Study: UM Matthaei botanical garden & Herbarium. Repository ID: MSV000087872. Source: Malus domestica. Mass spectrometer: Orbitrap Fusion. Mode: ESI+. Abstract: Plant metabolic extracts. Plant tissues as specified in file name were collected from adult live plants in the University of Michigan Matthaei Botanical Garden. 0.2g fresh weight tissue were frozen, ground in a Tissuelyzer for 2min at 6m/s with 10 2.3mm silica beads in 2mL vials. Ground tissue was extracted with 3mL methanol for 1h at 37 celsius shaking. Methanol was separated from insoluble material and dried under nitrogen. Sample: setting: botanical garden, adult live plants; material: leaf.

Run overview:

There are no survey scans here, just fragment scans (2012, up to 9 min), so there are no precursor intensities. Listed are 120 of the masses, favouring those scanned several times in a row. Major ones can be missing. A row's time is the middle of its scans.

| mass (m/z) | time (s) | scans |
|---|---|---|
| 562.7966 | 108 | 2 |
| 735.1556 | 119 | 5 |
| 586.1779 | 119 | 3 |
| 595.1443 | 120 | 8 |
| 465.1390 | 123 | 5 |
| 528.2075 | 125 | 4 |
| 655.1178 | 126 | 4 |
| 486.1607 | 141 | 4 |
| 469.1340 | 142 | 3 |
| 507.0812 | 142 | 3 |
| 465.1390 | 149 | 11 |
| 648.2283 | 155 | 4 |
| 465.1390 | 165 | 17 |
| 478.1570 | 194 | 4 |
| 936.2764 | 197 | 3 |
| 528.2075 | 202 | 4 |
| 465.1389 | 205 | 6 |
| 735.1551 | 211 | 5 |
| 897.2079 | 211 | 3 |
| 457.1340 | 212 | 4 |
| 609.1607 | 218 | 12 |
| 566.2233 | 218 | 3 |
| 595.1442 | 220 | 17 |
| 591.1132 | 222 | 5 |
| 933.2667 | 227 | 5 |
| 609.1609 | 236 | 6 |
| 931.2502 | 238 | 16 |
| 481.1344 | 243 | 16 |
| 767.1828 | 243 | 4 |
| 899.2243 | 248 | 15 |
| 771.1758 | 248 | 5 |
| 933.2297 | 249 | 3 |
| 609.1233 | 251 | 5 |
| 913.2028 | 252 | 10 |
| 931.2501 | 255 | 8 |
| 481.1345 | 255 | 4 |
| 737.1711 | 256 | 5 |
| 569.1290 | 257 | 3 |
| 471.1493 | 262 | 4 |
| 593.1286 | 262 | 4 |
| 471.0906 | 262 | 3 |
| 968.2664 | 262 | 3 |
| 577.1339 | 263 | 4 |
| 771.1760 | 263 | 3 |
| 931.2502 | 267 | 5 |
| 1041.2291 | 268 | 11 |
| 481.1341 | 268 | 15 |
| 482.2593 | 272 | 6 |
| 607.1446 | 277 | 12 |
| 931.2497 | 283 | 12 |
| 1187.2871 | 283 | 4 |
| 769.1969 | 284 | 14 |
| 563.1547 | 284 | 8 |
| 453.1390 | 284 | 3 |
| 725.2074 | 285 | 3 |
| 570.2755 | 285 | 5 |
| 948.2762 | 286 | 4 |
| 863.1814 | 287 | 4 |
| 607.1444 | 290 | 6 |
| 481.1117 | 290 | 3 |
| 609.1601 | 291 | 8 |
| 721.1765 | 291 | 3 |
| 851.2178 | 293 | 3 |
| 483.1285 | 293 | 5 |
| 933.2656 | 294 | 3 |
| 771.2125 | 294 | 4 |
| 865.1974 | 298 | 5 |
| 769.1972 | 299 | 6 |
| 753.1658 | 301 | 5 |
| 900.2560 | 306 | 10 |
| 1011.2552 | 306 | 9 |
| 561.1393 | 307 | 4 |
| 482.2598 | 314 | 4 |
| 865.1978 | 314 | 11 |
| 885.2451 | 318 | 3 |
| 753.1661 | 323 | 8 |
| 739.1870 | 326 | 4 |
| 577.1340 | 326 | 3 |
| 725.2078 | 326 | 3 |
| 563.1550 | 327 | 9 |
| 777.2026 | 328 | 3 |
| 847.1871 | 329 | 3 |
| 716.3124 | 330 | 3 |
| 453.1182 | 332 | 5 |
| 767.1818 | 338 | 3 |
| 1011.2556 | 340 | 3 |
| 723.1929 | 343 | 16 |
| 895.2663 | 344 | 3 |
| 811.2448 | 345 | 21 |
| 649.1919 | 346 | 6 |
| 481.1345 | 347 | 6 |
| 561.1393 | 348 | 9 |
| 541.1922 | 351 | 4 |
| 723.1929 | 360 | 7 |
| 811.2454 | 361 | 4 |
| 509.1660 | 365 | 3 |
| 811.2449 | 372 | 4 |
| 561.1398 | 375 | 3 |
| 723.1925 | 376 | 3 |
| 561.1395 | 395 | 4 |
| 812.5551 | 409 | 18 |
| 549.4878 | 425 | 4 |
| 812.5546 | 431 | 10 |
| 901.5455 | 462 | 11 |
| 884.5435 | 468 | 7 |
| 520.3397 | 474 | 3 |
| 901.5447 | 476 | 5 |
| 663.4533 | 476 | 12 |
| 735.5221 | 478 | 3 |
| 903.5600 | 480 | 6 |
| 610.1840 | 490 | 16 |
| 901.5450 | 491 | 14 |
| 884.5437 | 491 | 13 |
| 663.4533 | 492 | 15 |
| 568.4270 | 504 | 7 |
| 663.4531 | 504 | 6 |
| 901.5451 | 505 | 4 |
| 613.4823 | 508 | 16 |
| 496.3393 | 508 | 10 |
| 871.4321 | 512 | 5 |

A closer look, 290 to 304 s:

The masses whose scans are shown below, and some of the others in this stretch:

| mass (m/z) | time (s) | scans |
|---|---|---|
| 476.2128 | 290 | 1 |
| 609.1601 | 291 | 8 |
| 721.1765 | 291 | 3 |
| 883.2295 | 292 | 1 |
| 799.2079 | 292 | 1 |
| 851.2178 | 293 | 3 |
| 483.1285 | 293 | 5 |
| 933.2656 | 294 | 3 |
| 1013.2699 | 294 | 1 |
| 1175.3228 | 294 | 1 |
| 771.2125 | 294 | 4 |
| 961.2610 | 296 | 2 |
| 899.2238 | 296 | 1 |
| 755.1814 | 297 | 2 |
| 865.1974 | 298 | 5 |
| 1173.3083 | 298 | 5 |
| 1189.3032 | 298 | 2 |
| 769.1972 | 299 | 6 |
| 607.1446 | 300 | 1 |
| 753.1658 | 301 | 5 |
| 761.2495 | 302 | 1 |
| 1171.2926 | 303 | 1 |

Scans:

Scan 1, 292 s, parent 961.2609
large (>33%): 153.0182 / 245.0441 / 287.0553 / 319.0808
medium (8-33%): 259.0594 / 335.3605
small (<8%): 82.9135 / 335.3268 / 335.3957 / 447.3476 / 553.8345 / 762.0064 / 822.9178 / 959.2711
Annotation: Composition C44H49O24+; not identified further.
Annotated peaks:
m/z 319.0808 C16H15O7+
m/z 287.0553 C15H11O6+
m/z 259.0594 C14H11O5+
m/z 245.0441 C13H9O5+
m/z 153.0182 C7H5O4+

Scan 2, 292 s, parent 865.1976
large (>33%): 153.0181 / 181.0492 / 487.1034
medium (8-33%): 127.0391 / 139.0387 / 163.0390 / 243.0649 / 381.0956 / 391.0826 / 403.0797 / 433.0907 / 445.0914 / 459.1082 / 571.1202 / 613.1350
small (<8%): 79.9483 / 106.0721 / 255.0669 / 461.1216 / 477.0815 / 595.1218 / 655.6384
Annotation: Composition C45H37O18+; not identified further.
Annotated peaks:
m/z 613.1350 C33H25O12+
m/z 595.1218 C33H23O11+
m/z 487.1034 C27H19O9+
m/z 477.0815 C25H17O10+
m/z 461.1216 C26H21O8+
m/z 459.1082 C26H19O8+
m/z 445.0914 C25H17O8+
m/z 433.0907 C24H17O8+
m/z 403.0797 C23H15O7+
m/z 391.0826 C22H15O7+
m/z 381.0956 C21H17O7+
m/z 243.0649 C14H11O4+
m/z 181.0492 C9H9O4+
m/z 163.0390 C9H7O3+
m/z 153.0181 C7H5O4+
m/z 139.0387 C7H7O3+
m/z 127.0391 C6H7O3+

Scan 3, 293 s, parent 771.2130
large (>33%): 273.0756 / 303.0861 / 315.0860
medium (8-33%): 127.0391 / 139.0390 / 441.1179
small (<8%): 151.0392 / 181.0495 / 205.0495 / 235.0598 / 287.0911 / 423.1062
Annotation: Composition C37H39O18+; not identified further.
Annotated peaks:
m/z 441.1179 C23H21O9+
m/z 423.1062 C23H19O8+
m/z 315.0860 C17H15O6+
m/z 303.0861 C16H15O6+
m/z 287.0911 C16H15O5+
m/z 273.0756 C15H13O5+
m/z 235.0598 C12H11O5+
m/z 181.0495 C9H9O4+
m/z 139.0390 C7H7O3+
m/z 127.0391 C6H7O3+

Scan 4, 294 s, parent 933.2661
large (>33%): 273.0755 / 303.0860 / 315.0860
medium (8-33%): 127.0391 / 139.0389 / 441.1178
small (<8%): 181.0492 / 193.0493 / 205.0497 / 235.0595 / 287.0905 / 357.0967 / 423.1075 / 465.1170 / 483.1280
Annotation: Composition C43H49O23+; not identified further.
Annotated peaks:
m/z 483.1280 C25H23O10+
m/z 441.1178 C23H21O9+
m/z 423.1075 C23H19O8+
m/z 315.0860 C17H15O6+
m/z 303.0860 C16H15O6+
m/z 287.0905 C16H15O5+
m/z 273.0755 C15H13O5+
m/z 235.0595 C12H11O5+
m/z 181.0492 C9H9O4+
m/z 139.0389 C7H7O3+
m/z 127.0391 C6H7O3+

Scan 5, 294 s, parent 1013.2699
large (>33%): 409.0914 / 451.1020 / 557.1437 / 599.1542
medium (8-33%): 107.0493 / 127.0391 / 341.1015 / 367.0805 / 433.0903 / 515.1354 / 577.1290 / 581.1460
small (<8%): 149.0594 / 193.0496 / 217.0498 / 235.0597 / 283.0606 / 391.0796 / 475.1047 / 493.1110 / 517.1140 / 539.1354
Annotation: Small ions: 127.0391 C6H7O3+, 107.0493 C7H7O+.

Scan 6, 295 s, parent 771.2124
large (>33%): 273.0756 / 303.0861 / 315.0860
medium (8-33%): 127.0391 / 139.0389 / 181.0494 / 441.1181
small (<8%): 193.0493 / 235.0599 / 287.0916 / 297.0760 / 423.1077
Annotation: Composition C37H39O18+; not identified further.
Annotated peaks:
m/z 441.1181 C23H21O9+
m/z 423.1077 C23H19O8+
m/z 315.0860 C17H15O6+
m/z 303.0861 C16H15O6+
m/z 287.0916 C16H15O5+
m/z 273.0756 C15H13O5+
m/z 235.0599 C12H11O5+
m/z 181.0494 C9H9O4+
m/z 139.0389 C7H7O3+
m/z 127.0391 C6H7O3+

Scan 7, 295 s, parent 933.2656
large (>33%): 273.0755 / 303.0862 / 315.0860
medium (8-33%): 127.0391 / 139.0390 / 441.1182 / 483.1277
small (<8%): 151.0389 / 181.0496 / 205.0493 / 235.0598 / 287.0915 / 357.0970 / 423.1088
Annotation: Composition C43H49O23+; not identified further.
Annotated peaks:
m/z 483.1277 C25H23O10+
m/z 441.1182 C23H21O9+
m/z 423.1088 C23H19O8+
m/z 315.0860 C17H15O6+
m/z 303.0862 C16H15O6+
m/z 287.0915 C16H15O5+
m/z 273.0755 C15H13O5+
m/z 181.0496 C9H9O4+
m/z 139.0390 C7H7O3+
m/z 127.0391 C6H7O3+

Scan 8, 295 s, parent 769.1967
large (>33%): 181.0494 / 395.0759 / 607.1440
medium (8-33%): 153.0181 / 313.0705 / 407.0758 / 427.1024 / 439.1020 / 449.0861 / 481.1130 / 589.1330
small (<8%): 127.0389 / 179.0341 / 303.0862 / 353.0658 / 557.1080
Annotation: C37H37O18+; most likely C37H36O18 as [M+H]+. No structure assigned.
Annotated peaks:
m/z 607.1440 C31H27O13+
m/z 589.1330 C31H25O12+
m/z 481.1130 C25H21O10+
m/z 449.0861 C24H17O9+
m/z 439.1020 C23H19O9+
m/z 427.1024 C22H19O9+
m/z 407.0758 C22H15O8+
m/z 395.0759 C21H15O8+
m/z 313.0705 C17H13O6+
m/z 303.0862 C16H15O6+
m/z 181.0494 C9H9O4+
m/z 153.0181 C7H5O4+

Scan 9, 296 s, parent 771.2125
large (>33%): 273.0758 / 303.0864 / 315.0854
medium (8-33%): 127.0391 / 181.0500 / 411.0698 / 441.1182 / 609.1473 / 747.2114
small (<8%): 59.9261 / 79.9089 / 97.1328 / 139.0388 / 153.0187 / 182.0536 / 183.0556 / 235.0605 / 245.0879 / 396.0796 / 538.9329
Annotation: Composition C37H39O18+; not identified further.
Annotated peaks:
m/z 609.1473 C27H29O16+
m/z 441.1182 C23H21O9+
m/z 411.0698 C21H15O9+
m/z 315.0854 C17H15O6+
m/z 303.0864 C16H15O6+
m/z 273.0758 C15H13O5+
m/z 245.0879 C7H17O9+
m/z 235.0605 C12H11O5+
m/z 181.0500 C9H9O4+
m/z 153.0187 C7H5O4+
m/z 139.0388 C7H7O3+
m/z 127.0391 C6H7O3+

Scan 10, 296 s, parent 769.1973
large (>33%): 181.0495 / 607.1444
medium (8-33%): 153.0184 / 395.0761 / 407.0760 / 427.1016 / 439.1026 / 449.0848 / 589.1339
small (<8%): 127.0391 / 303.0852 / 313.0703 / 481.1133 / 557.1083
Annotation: C37H37O18+; most likely C37H36O18 as [M+H]+. No structure assigned.
Annotated peaks:
m/z 607.1444 C31H27O13+
m/z 589.1339 C31H25O12+
m/z 481.1133 C25H21O10+
m/z 439.1026 C23H19O9+
m/z 427.1016 C22H19O9+
m/z 407.0760 C22H15O8+
m/z 395.0761 C21H15O8+
m/z 313.0703 C17H13O6+
m/z 303.0852 C16H15O6+
m/z 181.0495 C9H9O4+
m/z 153.0184 C7H5O4+

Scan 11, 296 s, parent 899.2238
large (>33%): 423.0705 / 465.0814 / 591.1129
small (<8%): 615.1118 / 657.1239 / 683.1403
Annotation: Tentative composition C42H43O22+.
Annotated peaks:
m/z 657.1239 C34H25O14+
m/z 615.1118 C32H23O13+
m/z 591.1129 C30H23O13+
m/z 465.0814 C24H17O10+
m/z 423.0705 C22H15O9+

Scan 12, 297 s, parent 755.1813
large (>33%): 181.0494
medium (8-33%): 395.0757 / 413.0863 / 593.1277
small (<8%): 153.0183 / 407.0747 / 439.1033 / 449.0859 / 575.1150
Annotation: C36H35O18+; most likely C36H34O18 as [M+H]+. No structure assigned.
Annotated peaks:
m/z 593.1277 C30H25O13+
m/z 449.0859 C24H17O9+
m/z 439.1033 C23H19O9+
m/z 413.0863 C21H17O9+
m/z 395.0757 C21H15O8+
m/z 181.0494 C9H9O4+

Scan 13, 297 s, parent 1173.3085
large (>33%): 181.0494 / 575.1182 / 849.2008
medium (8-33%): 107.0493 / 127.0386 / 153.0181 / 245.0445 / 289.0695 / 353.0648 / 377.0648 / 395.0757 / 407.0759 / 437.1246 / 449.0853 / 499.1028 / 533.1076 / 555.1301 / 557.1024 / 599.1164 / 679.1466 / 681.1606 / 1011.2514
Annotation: Tentative composition C57H57O27+. A better scan would help confirm this.
Annotated peaks:
m/z 1011.2514 C51H47O22+
m/z 849.2008 C45H37O17+
m/z 679.1466 C37H27O13+
m/z 499.1028 C28H19O9+
m/z 449.0853 C24H17O9+
m/z 437.1246 C24H21O8+
m/z 407.0759 C22H15O8+
m/z 395.0757 C21H15O8+
m/z 377.0648 C21H13O7+
m/z 353.0648 C19H13O7+
m/z 289.0695 C15H13O6+
m/z 245.0445 C13H9O5+
m/z 181.0494 C9H9O4+
m/z 153.0181 C7H5O4+
m/z 127.0386 C6H7O3+
m/z 107.0493 C7H7O+

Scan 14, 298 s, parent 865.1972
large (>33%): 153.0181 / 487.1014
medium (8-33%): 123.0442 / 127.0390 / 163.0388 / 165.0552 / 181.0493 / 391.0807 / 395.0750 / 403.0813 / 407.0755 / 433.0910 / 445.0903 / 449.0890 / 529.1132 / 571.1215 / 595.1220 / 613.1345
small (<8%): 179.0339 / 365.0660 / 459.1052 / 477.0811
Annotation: Composition C45H37O18+; not identified further.
Annotated peaks:
m/z 613.1345 C33H25O12+
m/z 595.1220 C33H23O11+
m/z 571.1215 C31H23O11+
m/z 529.1132 C29H21O10+
m/z 487.1014 C27H19O9+
m/z 477.0811 C25H17O10+
m/z 449.0890 C24H17O9+
m/z 445.0903 C25H17O8+
m/z 433.0910 C24H17O8+
m/z 407.0755 C22H15O8+
m/z 403.0813 C23H15O7+
m/z 395.0750 C21H15O8+
m/z 391.0807 C22H15O7+
m/z 365.0660 C20H13O7+
m/z 181.0493 C9H9O4+
m/z 179.0339 C9H7O4+
m/z 165.0552 C9H9O3+
m/z 163.0388 C9H7O3+
m/z 153.0181 C7H5O4+
m/z 127.0390 C6H7O3+
m/z 123.0442 C7H7O2+

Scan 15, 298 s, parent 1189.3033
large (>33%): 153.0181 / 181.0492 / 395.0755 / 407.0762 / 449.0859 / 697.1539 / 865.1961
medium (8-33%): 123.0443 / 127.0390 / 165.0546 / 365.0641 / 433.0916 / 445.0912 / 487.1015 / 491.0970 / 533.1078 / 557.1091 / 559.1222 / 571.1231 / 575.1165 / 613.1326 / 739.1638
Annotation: Losses from the precursor: C12H20O10 to 865.1961. Small ions: 123.0443 C7H7O2+.

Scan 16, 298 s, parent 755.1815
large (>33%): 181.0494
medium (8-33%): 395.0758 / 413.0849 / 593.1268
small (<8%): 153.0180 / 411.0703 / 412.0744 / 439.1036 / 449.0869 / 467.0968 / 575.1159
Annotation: C36H35O18+; most likely C36H34O18 as [M+H]+. No structure assigned.
Annotated peaks:
m/z 593.1268 C30H25O13+
m/z 467.0968 C24H19O10+
m/z 449.0869 C24H17O9+
m/z 439.1036 C23H19O9+
m/z 395.0758 C21H15O8+
m/z 181.0494 C9H9O4+
m/z 153.0180 C7H5O4+

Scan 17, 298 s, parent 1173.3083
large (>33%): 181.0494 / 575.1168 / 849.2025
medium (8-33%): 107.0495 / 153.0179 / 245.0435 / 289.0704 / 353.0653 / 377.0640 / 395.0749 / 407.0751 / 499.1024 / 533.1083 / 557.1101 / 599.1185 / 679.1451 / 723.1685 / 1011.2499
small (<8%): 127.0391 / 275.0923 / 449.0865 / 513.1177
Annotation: Tentative composition C57H57O27+. A better scan would help confirm this.
Annotated peaks:
m/z 849.2025 C45H37O17+
m/z 513.1177 C29H21O9+
m/z 499.1024 C28H19O9+
m/z 449.0865 C24H17O9+
m/z 407.0751 C22H15O8+
m/z 395.0749 C21H15O8+
m/z 353.0653 C19H13O7+
m/z 289.0704 C15H13O6+
m/z 275.0923 C15H15O5+
m/z 245.0435 C13H9O5+
m/z 181.0494 C9H9O4+
m/z 153.0179 C7H5O4+
m/z 127.0391 C6H7O3+
m/z 107.0495 C7H7O+

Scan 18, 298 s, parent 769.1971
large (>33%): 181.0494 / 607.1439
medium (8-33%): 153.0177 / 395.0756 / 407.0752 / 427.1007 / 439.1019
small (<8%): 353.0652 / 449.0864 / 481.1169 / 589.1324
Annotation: C37H37O18+; most likely C37H36O18 as [M+H]+. No structure assigned.
Annotated peaks:
m/z 607.1439 C31H27O13+
m/z 589.1324 C31H25O12+
m/z 449.0864 C24H17O9+
m/z 439.1019 C23H19O9+
m/z 427.1007 C22H19O9+
m/z 407.0752 C22H15O8+
m/z 395.0756 C21H15O8+
m/z 181.0494 C9H9O4+
m/z 153.0177 C7H5O4+

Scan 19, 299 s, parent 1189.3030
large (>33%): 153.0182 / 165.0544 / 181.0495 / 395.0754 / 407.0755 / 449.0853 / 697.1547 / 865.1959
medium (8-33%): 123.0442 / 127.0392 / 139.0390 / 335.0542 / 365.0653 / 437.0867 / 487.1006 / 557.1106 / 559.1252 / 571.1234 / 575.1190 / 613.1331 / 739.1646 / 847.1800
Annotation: Losses from the precursor: C12H20O10 to 865.1959. Small ions: 127.0392 C6H7O3+, 123.0442 C7H7O2+.

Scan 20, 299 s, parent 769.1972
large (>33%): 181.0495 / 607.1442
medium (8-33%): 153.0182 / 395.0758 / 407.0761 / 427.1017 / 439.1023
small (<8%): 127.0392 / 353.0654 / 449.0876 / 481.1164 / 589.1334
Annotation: C37H37O18+; most likely C37H36O18 as [M+H]+. No structure assigned.
Annotated peaks:
m/z 607.1442 C31H27O13+
m/z 589.1334 C31H25O12+
m/z 449.0876 C24H17O9+
m/z 439.1023 C23H19O9+
m/z 427.1017 C22H19O9+
m/z 407.0761 C22H15O8+
m/z 395.0758 C21H15O8+
m/z 181.0495 C9H9O4+
m/z 153.0182 C7H5O4+

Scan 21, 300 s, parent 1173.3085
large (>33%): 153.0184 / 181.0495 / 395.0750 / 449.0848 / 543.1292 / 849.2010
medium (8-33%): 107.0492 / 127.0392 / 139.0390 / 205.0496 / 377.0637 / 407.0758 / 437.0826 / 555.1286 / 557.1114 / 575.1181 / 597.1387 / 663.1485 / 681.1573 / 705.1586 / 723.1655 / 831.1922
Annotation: Tentative composition C57H57O27+.
Annotated peaks:
m/z 849.2010 C45H37O17+
m/z 831.1922 C45H35O16+
m/z 681.1573 C19H37O26+
m/z 407.0758 C22H15O8+
m/z 395.0750 C21H15O8+
m/z 205.0496 C11H9O4+
m/z 181.0495 C9H9O4+
m/z 153.0184 C7H5O4+
m/z 139.0390 C7H7O3+
m/z 127.0392 C6H7O3+
m/z 107.0492 C7H7O+

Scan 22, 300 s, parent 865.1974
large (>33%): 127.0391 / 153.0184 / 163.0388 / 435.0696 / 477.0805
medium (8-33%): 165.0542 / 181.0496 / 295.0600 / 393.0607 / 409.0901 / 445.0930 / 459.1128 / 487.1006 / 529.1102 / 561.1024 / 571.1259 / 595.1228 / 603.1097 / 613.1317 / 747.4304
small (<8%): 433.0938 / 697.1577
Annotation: C45H37O18+; most likely C45H36O18 as [M+H]+. No structure assigned. Likely class: Flavonoids.
Annotated peaks:
m/z 697.1577 C37H29O14+
m/z 613.1317 C33H25O12+
m/z 595.1228 C33H23O11+
m/z 571.1259 C31H23O11+
m/z 561.1024 C29H21O12+
m/z 487.1006 C27H19O9+
m/z 477.0805 C25H17O10+
m/z 459.1128 C19H23O13+
m/z 445.0930 C25H17O8+
m/z 435.0696 C23H15O9+
m/z 433.0938 C24H17O8+
m/z 393.0607 C21H13O8+
m/z 295.0600 C17H11O5+
m/z 181.0496 C9H9O4+
m/z 165.0542 C9H9O3+
m/z 163.0388 C9H7O3+
m/z 153.0184 C7H5O4+
m/z 127.0391 C6H7O3+

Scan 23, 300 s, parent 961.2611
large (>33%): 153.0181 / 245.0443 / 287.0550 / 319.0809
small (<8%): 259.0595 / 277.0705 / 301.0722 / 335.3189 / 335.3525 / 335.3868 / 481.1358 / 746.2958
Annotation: Composition C44H49O24+; not identified further.
Annotated peaks:
m/z 319.0809 C16H15O7+
m/z 287.0550 C15H11O6+
m/z 259.0595 C14H11O5+
m/z 245.0443 C13H9O5+
m/z 153.0181 C7H5O4+

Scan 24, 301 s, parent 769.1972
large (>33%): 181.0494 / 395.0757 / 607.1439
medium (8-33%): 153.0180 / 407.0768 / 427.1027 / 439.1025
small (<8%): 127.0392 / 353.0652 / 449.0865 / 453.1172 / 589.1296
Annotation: C37H37O18+; most likely C37H36O18 as [M+H]+. No structure assigned.
Annotated peaks:
m/z 607.1439 C31H27O13+
m/z 449.0865 C24H17O9+
m/z 439.1025 C23H19O9+
m/z 427.1027 C22H19O9+
m/z 407.0768 C22H15O8+
m/z 395.0757 C21H15O8+
m/z 353.0652 C19H13O7+
m/z 181.0494 C9H9O4+
m/z 153.0180 C7H5O4+
m/z 127.0392 C6H7O3+

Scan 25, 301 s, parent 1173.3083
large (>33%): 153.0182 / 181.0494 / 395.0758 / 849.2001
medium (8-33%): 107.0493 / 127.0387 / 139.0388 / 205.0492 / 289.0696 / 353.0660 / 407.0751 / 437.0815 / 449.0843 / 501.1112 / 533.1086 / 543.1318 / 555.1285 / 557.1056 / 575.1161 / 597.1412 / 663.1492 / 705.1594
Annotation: Tentative composition C57H57O27+.
Annotated peaks:
m/z 849.2001 C45H37O17+
m/z 407.0751 C22H15O8+
m/z 395.0758 C21H15O8+
m/z 353.0660 C19H13O7+
m/z 289.0696 C15H13O6+
m/z 205.0492 C11H9O4+
m/z 181.0494 C9H9O4+
m/z 153.0182 C7H5O4+
m/z 139.0388 C7H7O3+
m/z 127.0387 C6H7O3+
m/z 107.0493 C7H7O+

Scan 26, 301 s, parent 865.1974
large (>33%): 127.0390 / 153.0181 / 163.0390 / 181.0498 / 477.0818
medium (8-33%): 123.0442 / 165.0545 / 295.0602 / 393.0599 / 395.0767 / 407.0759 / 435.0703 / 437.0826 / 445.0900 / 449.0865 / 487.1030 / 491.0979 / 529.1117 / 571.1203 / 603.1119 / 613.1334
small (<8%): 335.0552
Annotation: C45H37O18+; most likely C45H36O18 as [M+H]+. No structure assigned.
Annotated peaks:
m/z 613.1334 C33H25O12+
m/z 603.1119 C31H23O13+
m/z 529.1117 C29H21O10+
m/z 491.0979 C26H19O10+
m/z 487.1030 C27H19O9+
m/z 477.0818 C25H17O10+
m/z 449.0865 C24H17O9+
m/z 445.0900 C25H17O8+
m/z 435.0703 C23H15O9+
m/z 407.0759 C22H15O8+
m/z 395.0767 C21H15O8+
m/z 393.0599 C21H13O8+
m/z 335.0552 C19H11O6+
m/z 295.0602 C17H11O5+
m/z 181.0498 C9H9O4+
m/z 165.0545 C9H9O3+
m/z 163.0390 C9H7O3+
m/z 153.0181 C7H5O4+
m/z 127.0390 C6H7O3+
m/z 123.0442 C7H7O2+

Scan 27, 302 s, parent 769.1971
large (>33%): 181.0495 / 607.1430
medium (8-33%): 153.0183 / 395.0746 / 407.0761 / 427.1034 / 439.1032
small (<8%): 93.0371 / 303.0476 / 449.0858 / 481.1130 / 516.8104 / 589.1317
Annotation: C37H37O18+; most likely C37H36O18 as [M+H]+. No structure assigned.
Annotated peaks:
m/z 607.1430 C31H27O13+
m/z 589.1317 C31H25O12+
m/z 481.1130 C25H21O10+
m/z 449.0858 C24H17O9+
m/z 439.1032 C23H19O9+
m/z 427.1034 C22H19O9+
m/z 407.0761 C22H15O8+
m/z 395.0746 C21H15O8+
m/z 181.0495 C9H9O4+
m/z 153.0183 C7H5O4+

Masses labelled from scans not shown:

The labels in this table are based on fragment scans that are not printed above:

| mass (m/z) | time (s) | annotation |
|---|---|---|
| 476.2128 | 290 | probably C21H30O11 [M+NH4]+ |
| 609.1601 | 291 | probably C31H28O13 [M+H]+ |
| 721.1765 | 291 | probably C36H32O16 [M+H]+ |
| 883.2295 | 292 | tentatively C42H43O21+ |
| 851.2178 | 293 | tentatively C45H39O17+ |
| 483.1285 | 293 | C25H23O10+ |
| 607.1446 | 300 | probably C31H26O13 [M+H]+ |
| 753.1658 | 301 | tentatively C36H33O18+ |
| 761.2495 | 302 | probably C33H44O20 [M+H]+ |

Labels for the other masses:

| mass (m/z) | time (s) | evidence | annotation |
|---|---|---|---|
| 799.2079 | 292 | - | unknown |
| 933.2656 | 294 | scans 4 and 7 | C43H49O23+ |
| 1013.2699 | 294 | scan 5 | unknown |
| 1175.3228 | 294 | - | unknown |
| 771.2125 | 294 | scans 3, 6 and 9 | C37H39O18+ |
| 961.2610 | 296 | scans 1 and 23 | C44H49O24+ |
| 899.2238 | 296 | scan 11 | tentatively C42H43O22+ |
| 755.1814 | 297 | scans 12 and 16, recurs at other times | probably C36H34O18 [M+H]+ (perhaps background, or a peak's tail) |
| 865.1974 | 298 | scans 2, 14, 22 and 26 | probably C45H36O18 [M+H]+ |
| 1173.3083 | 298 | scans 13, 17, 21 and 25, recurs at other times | tentatively C57H57O27+ (perhaps background, or a peak's tail) |
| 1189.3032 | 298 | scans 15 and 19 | unknown |
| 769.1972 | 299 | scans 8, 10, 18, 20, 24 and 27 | probably C37H36O18 [M+H]+ |
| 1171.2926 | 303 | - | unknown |